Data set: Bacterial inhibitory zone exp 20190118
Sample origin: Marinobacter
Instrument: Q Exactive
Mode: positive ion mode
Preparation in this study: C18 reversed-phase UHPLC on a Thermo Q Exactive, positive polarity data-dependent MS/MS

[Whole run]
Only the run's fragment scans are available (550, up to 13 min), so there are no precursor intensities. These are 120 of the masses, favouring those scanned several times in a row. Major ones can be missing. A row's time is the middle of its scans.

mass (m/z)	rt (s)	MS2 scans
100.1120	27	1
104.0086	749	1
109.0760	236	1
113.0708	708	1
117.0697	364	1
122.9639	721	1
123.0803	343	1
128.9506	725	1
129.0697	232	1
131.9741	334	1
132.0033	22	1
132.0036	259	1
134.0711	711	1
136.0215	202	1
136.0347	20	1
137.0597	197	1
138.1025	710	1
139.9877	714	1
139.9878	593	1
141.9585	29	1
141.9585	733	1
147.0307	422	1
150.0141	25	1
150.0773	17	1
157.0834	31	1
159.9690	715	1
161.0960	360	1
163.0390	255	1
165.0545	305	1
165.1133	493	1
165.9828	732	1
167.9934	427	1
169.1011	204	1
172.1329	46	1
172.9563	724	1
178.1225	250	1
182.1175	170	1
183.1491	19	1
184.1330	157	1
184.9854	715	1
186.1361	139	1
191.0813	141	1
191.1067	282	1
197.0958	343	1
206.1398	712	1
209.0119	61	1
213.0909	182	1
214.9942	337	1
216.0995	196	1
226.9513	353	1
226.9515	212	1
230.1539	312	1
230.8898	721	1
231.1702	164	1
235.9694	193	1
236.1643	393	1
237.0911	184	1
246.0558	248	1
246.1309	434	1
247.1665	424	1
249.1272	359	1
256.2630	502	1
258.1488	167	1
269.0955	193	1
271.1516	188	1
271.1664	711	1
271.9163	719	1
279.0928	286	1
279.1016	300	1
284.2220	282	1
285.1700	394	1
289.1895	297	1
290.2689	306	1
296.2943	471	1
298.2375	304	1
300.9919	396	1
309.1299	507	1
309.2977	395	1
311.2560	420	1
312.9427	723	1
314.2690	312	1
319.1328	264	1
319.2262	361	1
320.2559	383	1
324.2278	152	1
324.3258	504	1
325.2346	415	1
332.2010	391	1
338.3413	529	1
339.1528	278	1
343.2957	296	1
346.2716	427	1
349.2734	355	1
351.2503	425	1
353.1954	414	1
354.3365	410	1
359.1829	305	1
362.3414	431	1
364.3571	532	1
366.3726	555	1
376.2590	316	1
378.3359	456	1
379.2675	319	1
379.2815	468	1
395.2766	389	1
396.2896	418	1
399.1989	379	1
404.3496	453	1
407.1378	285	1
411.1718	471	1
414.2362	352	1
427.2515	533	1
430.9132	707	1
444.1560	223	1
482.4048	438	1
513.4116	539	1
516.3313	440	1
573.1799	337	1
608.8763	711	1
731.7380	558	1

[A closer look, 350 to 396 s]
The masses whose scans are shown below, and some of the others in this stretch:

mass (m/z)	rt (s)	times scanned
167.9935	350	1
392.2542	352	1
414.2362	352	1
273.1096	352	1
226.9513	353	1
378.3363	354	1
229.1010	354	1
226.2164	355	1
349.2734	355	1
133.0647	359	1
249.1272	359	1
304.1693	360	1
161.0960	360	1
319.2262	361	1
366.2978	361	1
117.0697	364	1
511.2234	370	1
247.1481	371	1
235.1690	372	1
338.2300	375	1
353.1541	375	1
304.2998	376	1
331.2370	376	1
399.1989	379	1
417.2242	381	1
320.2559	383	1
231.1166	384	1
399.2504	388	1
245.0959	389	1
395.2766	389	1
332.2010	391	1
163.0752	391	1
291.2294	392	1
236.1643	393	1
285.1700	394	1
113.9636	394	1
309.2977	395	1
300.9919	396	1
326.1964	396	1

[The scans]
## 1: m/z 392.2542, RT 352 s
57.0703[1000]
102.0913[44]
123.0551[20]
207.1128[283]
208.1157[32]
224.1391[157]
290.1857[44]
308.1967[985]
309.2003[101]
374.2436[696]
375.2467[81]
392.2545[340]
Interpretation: Likely formula C21H33N3O4 ([M+H]+, ion C21H34N3O4+).
Peak assignments: 57.0703: C4H9+; 102.0913: C5H12NO+; 207.1128: C11H15N2O2+; 224.1391: C11H18N3O2+; 290.1857: C16H24N3O2+; 308.1967: C16H26N3O3+ (loss of C5H8O); 374.2436: C21H32N3O3+ (loss of H2O); 392.2545: C21H34N3O4+ (precursor)
Possible structures for C21H33N3O4 [M+H]+ (probability): CC(C)(C)C(=O)Nc1cc(NC(=O)C(C)(C)C)c(O)c(NC(=O)C(C)(C)C)c1 (in silico): 19%; other: 81%

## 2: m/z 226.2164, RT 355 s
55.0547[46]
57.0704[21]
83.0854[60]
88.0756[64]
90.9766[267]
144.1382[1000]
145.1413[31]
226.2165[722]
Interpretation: Likely formula C14H27NO ([M+H]+, ion C14H28NO+).
Peak assignments: 55.0547: C4H7+; 83.0854: C6H11+; 88.0756: C4H10NO+; 144.1382: C8H18NO+ (loss of C6H10); 226.2165: C14H28NO+ (precursor)
Possible structures for C14H27NO [M+H]+ (probability): N-cyclohexyloctanamide, CCCCCCCC(=O)NC1CCCCC1: 48%; other: 52%

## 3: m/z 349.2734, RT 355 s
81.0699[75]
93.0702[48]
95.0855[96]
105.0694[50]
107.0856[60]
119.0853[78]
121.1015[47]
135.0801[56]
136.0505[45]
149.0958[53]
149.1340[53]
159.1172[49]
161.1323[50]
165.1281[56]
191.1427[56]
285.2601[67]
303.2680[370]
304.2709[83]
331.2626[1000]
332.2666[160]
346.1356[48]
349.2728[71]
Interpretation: Ion formula C22H37O3+; adduct and structure open.
Peak assignments: 81.0699: C6H9+; 93.0702: C7H9+; 95.0855: C7H11+; 105.0694: C8H9+; 107.0856: C8H11+; 119.0853: C9H11+; 121.1015: C9H13+; 135.0801: C9H11O+; 149.0958: C10H13O+; 159.1172: C12H15+; 161.1323: C12H17+; 165.1281: C11H17O+; 191.1427: C13H19O+; 303.2680: C21H35O+ (loss of CH2O2); 331.2626: C22H35O2+ (loss of H2O); 349.2728: C22H37O3+ (precursor)

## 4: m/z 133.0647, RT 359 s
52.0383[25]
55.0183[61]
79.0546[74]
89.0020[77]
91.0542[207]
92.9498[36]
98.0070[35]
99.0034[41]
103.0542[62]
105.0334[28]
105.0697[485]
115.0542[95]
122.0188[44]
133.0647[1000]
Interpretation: Ion formula C9H9O+; adduct and structure open.
Peak assignments: 55.0183: C3H3O+ (loss of C6H6); 79.0546: C6H7+ (loss of C3H2O); 91.0542: C7H7+ (loss of C2H2O); 103.0542: C8H7+ (loss of CH2O); 105.0334: C7H5O+ (loss of C2H4); 105.0697: C8H9+ (loss of CO); 115.0542: C9H7+ (loss of H2O); 133.0647: C9H9O+ (precursor)

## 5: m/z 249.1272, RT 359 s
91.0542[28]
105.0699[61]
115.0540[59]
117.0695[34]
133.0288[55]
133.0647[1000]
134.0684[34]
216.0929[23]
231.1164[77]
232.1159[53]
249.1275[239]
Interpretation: Ion formula C18H17O+; adduct and structure open.
Peak assignments: 105.0699: C8H9+; 115.0540: C9H7+; 133.0647: C9H9O+; 231.1164: C18H15+ (loss of H2O); 249.1275: C18H17O+ (precursor)

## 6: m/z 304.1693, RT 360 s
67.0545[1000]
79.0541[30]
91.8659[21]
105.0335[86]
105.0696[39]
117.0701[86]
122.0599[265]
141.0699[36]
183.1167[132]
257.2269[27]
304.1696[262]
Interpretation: Ion formula C21H22NO+; adduct and structure open.
Peak assignments: 67.0545: C5H7+; 105.0335: C7H5O+; 117.0701: C9H9+; 122.0599: C7H8NO+; 183.1167: C14H15+; 304.1696: C21H22NO+ (precursor)

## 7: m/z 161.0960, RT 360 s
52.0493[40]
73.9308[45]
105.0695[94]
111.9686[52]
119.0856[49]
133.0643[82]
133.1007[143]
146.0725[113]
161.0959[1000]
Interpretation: Ion formula C11H13O+; adduct and structure open.
Peak assignments: 105.0695: C8H9+ (loss of C3H4O); 119.0856: C9H11+ (loss of C2H2O); 133.0643: C9H9O+ (loss of C2H4); 133.1007: C10H13+ (loss of CO); 146.0725: C10H10O+•; 161.0959: C11H13O+ (precursor)

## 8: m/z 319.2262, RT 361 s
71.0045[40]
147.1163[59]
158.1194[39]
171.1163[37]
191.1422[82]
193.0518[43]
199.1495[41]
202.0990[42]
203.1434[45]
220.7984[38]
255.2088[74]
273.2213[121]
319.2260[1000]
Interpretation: Ion formula C20H31O3+; adduct and structure open.
Peak assignments: 147.1163: C11H15+; 171.1163: C13H15+; 191.1422: C13H19O+; 202.0990: C13H14O2+•; 203.1434: C14H19O+; 273.2213: C19H29O+ (loss of CH2O2); 319.2260: C20H31O3+ (precursor)
Possible structures for C20H30O3 [M+H]+ (probability): CC12CCC3C(CCC4CC(OC=O)CCC43C)C1CCC2=O: 11%; Isosteviol, CC12CCC3C(CCC4C(C)(C(=O)O)CCCC34C)(CC1=O)C2: 5%; other: 84%

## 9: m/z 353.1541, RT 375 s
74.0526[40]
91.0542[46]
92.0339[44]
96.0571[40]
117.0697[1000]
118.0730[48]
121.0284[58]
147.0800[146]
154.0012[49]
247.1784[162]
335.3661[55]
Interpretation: Low-mass fragments fit 117.0697 C9H9+. Formula candidates: C13H25N2O9+ 0.09.

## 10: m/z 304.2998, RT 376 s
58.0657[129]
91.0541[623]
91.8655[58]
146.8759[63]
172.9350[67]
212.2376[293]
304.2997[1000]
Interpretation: [M]+ of C21H38N: Benzododecinium, CCCCCCCCCCCC[N+](C)(C)Cc1ccccc1, or an isomer much like it.
Peak assignments: 58.0657: C3H8N+; 91.0541: C7H7+; 212.2376: C14H30N+ (loss of C7H8); 304.2997: C21H38N+ (precursor)

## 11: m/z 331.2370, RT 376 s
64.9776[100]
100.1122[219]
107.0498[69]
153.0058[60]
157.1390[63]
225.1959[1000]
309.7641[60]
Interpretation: Low-mass fragments fit 107.0498 C7H7O+, 100.1122 C6H14N+. Formula candidates: C20H31N2O2+ 0.41.

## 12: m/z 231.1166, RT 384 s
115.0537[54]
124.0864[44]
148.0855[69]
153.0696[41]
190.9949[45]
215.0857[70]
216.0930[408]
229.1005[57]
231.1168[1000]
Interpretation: Ion formula C18H15+; adduct and structure open.
Peak assignments: 115.0537: C9H7+; 153.0696: C12H9+ (loss of C6H6); 215.0857: C17H11+ (loss of CH4); 216.0930: C17H12+•; 231.1168: C18H15+ (precursor)

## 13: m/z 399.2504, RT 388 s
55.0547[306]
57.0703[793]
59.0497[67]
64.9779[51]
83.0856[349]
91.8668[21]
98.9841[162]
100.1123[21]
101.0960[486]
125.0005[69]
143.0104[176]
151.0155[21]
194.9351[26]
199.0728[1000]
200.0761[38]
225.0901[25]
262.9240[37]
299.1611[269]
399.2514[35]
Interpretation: Best structure, with high confidence: Tri(butoxyethyl)phosphate, CCCCOCCOP(=O)(OCCOCCCC)OCCOCCCC (C18H39O7P, [M+H]+).
Peak assignments: 55.0547: C4H7+; 57.0703: C4H9+; 59.0497: C3H7O+; 83.0856: C6H11+; 98.9841: H4O4P+; 101.0960: C6H13O+; 125.0005: C2H6O4P+; 143.0104: C2H8O5P+; 199.0728: C6H16O5P+; 299.1611: C12H28O6P+; 399.2514: C18H40O7P+ (precursor)
Possible structures for C18H39O7P [M+H]+ (probability): Tri(butoxyethyl)phosphate, CCCCOCCOP(=O)(OCCOCCCC)OCCOCCCC: 97%; other: 3%

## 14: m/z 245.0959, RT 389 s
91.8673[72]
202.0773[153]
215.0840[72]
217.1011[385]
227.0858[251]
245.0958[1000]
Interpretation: Likely formula C18H12O ([M+H]+, ion C18H13O+).
Peak assignments: 202.0773: C16H10+•; 217.1011: C17H13+ (loss of CO); 227.0858: C18H11+ (loss of H2O); 245.0958: C18H13O+ (precursor)
Possible structures for C18H12O [M+H]+ (probability): chrysen-6-ol, Oc1cc2c3ccccc3ccc2c2ccccc12: 18%; benzo[c]phenanthren-1-ol, Oc1cccc2ccc3ccc4ccccc4c3c12: 11%; 1-Hydroxychrysene, Oc1cccc2c1ccc1c3ccccc3ccc21: 10%; tetraphen-1-ol, Oc1cccc2ccc3cc4ccccc4cc3c12: 9%; chrysen-4-ol, Oc1cccc2ccc3c4ccccc4ccc3c12: 5%; other: 47%

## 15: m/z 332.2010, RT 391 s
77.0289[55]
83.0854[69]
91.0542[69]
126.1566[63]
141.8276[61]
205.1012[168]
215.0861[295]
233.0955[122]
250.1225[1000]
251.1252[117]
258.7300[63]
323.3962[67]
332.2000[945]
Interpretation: Ion formula C23H26NO+; adduct and structure open.
Peak assignments: 83.0854: C6H11+; 91.0542: C7H7+; 205.1012: C16H13+; 215.0861: C17H11+; 233.0955: C17H13O+ (loss of C6H13N); 250.1225: C17H16NO+ (loss of C6H10); 332.2000: C23H26NO+ (precursor)

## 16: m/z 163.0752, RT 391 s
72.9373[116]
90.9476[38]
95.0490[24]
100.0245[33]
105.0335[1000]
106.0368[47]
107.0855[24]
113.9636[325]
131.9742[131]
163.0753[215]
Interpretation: Ion formula C10H11O2+; adduct and structure open.
Peak assignments: 105.0335: C7H5O+ (loss of C3H6O); 163.0753: C10H11O2+ (precursor)

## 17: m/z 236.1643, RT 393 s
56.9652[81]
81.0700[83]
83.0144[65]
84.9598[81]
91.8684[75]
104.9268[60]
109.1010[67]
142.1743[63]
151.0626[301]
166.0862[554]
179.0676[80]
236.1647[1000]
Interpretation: Likely formula C14H21NO2 ([M+H]+, ion C14H22NO2+).
Peak assignments: 81.0700: C6H9+; 109.1010: C8H13+; 151.0626: C8H9NO2+•; 166.0862: C9H12NO2+ (loss of C5H10); 236.1647: C14H22NO2+ (precursor)
Possible structures for C14H21NO2 [M+H]+ (probability): Padimate A, CCCCCOC(=O)c1ccc(N(C)C)cc1: 75%; other: 25%

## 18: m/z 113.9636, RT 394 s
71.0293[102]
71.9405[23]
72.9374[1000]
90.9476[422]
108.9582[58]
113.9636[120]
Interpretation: Reads as iron adduct ion (FeC2H4NO+).

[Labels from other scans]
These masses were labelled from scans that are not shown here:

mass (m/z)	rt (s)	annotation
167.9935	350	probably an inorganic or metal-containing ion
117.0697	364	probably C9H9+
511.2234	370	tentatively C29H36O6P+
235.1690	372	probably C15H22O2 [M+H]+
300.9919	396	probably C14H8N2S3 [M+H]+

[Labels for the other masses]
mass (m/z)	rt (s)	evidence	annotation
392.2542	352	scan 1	probably C21H33N3O4 [M+H]+
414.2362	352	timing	probably [M+Na]+ of the molecule that gives 392.2542 (C21H33N3O4)
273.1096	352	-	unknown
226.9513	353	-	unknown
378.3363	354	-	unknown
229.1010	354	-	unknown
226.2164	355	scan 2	probably C14H27NO [M+H]+
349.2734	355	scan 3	C22H37O3+
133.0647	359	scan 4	C9H9O+
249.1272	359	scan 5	C18H17O+
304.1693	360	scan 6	C21H22NO+
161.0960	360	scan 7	C11H13O+
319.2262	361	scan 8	C20H31O3+
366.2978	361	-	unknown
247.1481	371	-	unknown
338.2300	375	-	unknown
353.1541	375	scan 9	unknown
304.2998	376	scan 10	Benzododecinium or an isomer, C21H38N [M]+, usually a lab contaminant
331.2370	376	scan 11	unknown
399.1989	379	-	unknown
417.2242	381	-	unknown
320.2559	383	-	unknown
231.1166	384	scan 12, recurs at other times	C18H15+ (perhaps background, or a peak's tail)
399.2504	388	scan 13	Tri(butoxyethyl)phosphate, C18H39O7P [M+H]+, usually a lab contaminant
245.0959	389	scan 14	probably C18H12O [M+H]+
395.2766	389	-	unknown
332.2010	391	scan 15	C23H26NO+
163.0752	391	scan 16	C10H11O2+
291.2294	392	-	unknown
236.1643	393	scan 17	probably C14H21NO2 [M+H]+
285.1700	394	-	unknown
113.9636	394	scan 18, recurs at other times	probably an iron adduct ion (perhaps background, or a peak's tail)
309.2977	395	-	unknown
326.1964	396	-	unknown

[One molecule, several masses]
- At 352 s, 2 masses probably come from one molecule, C21H33N3O4: 392.2542 [M+H]+ and 414.2362 [M+Na]+.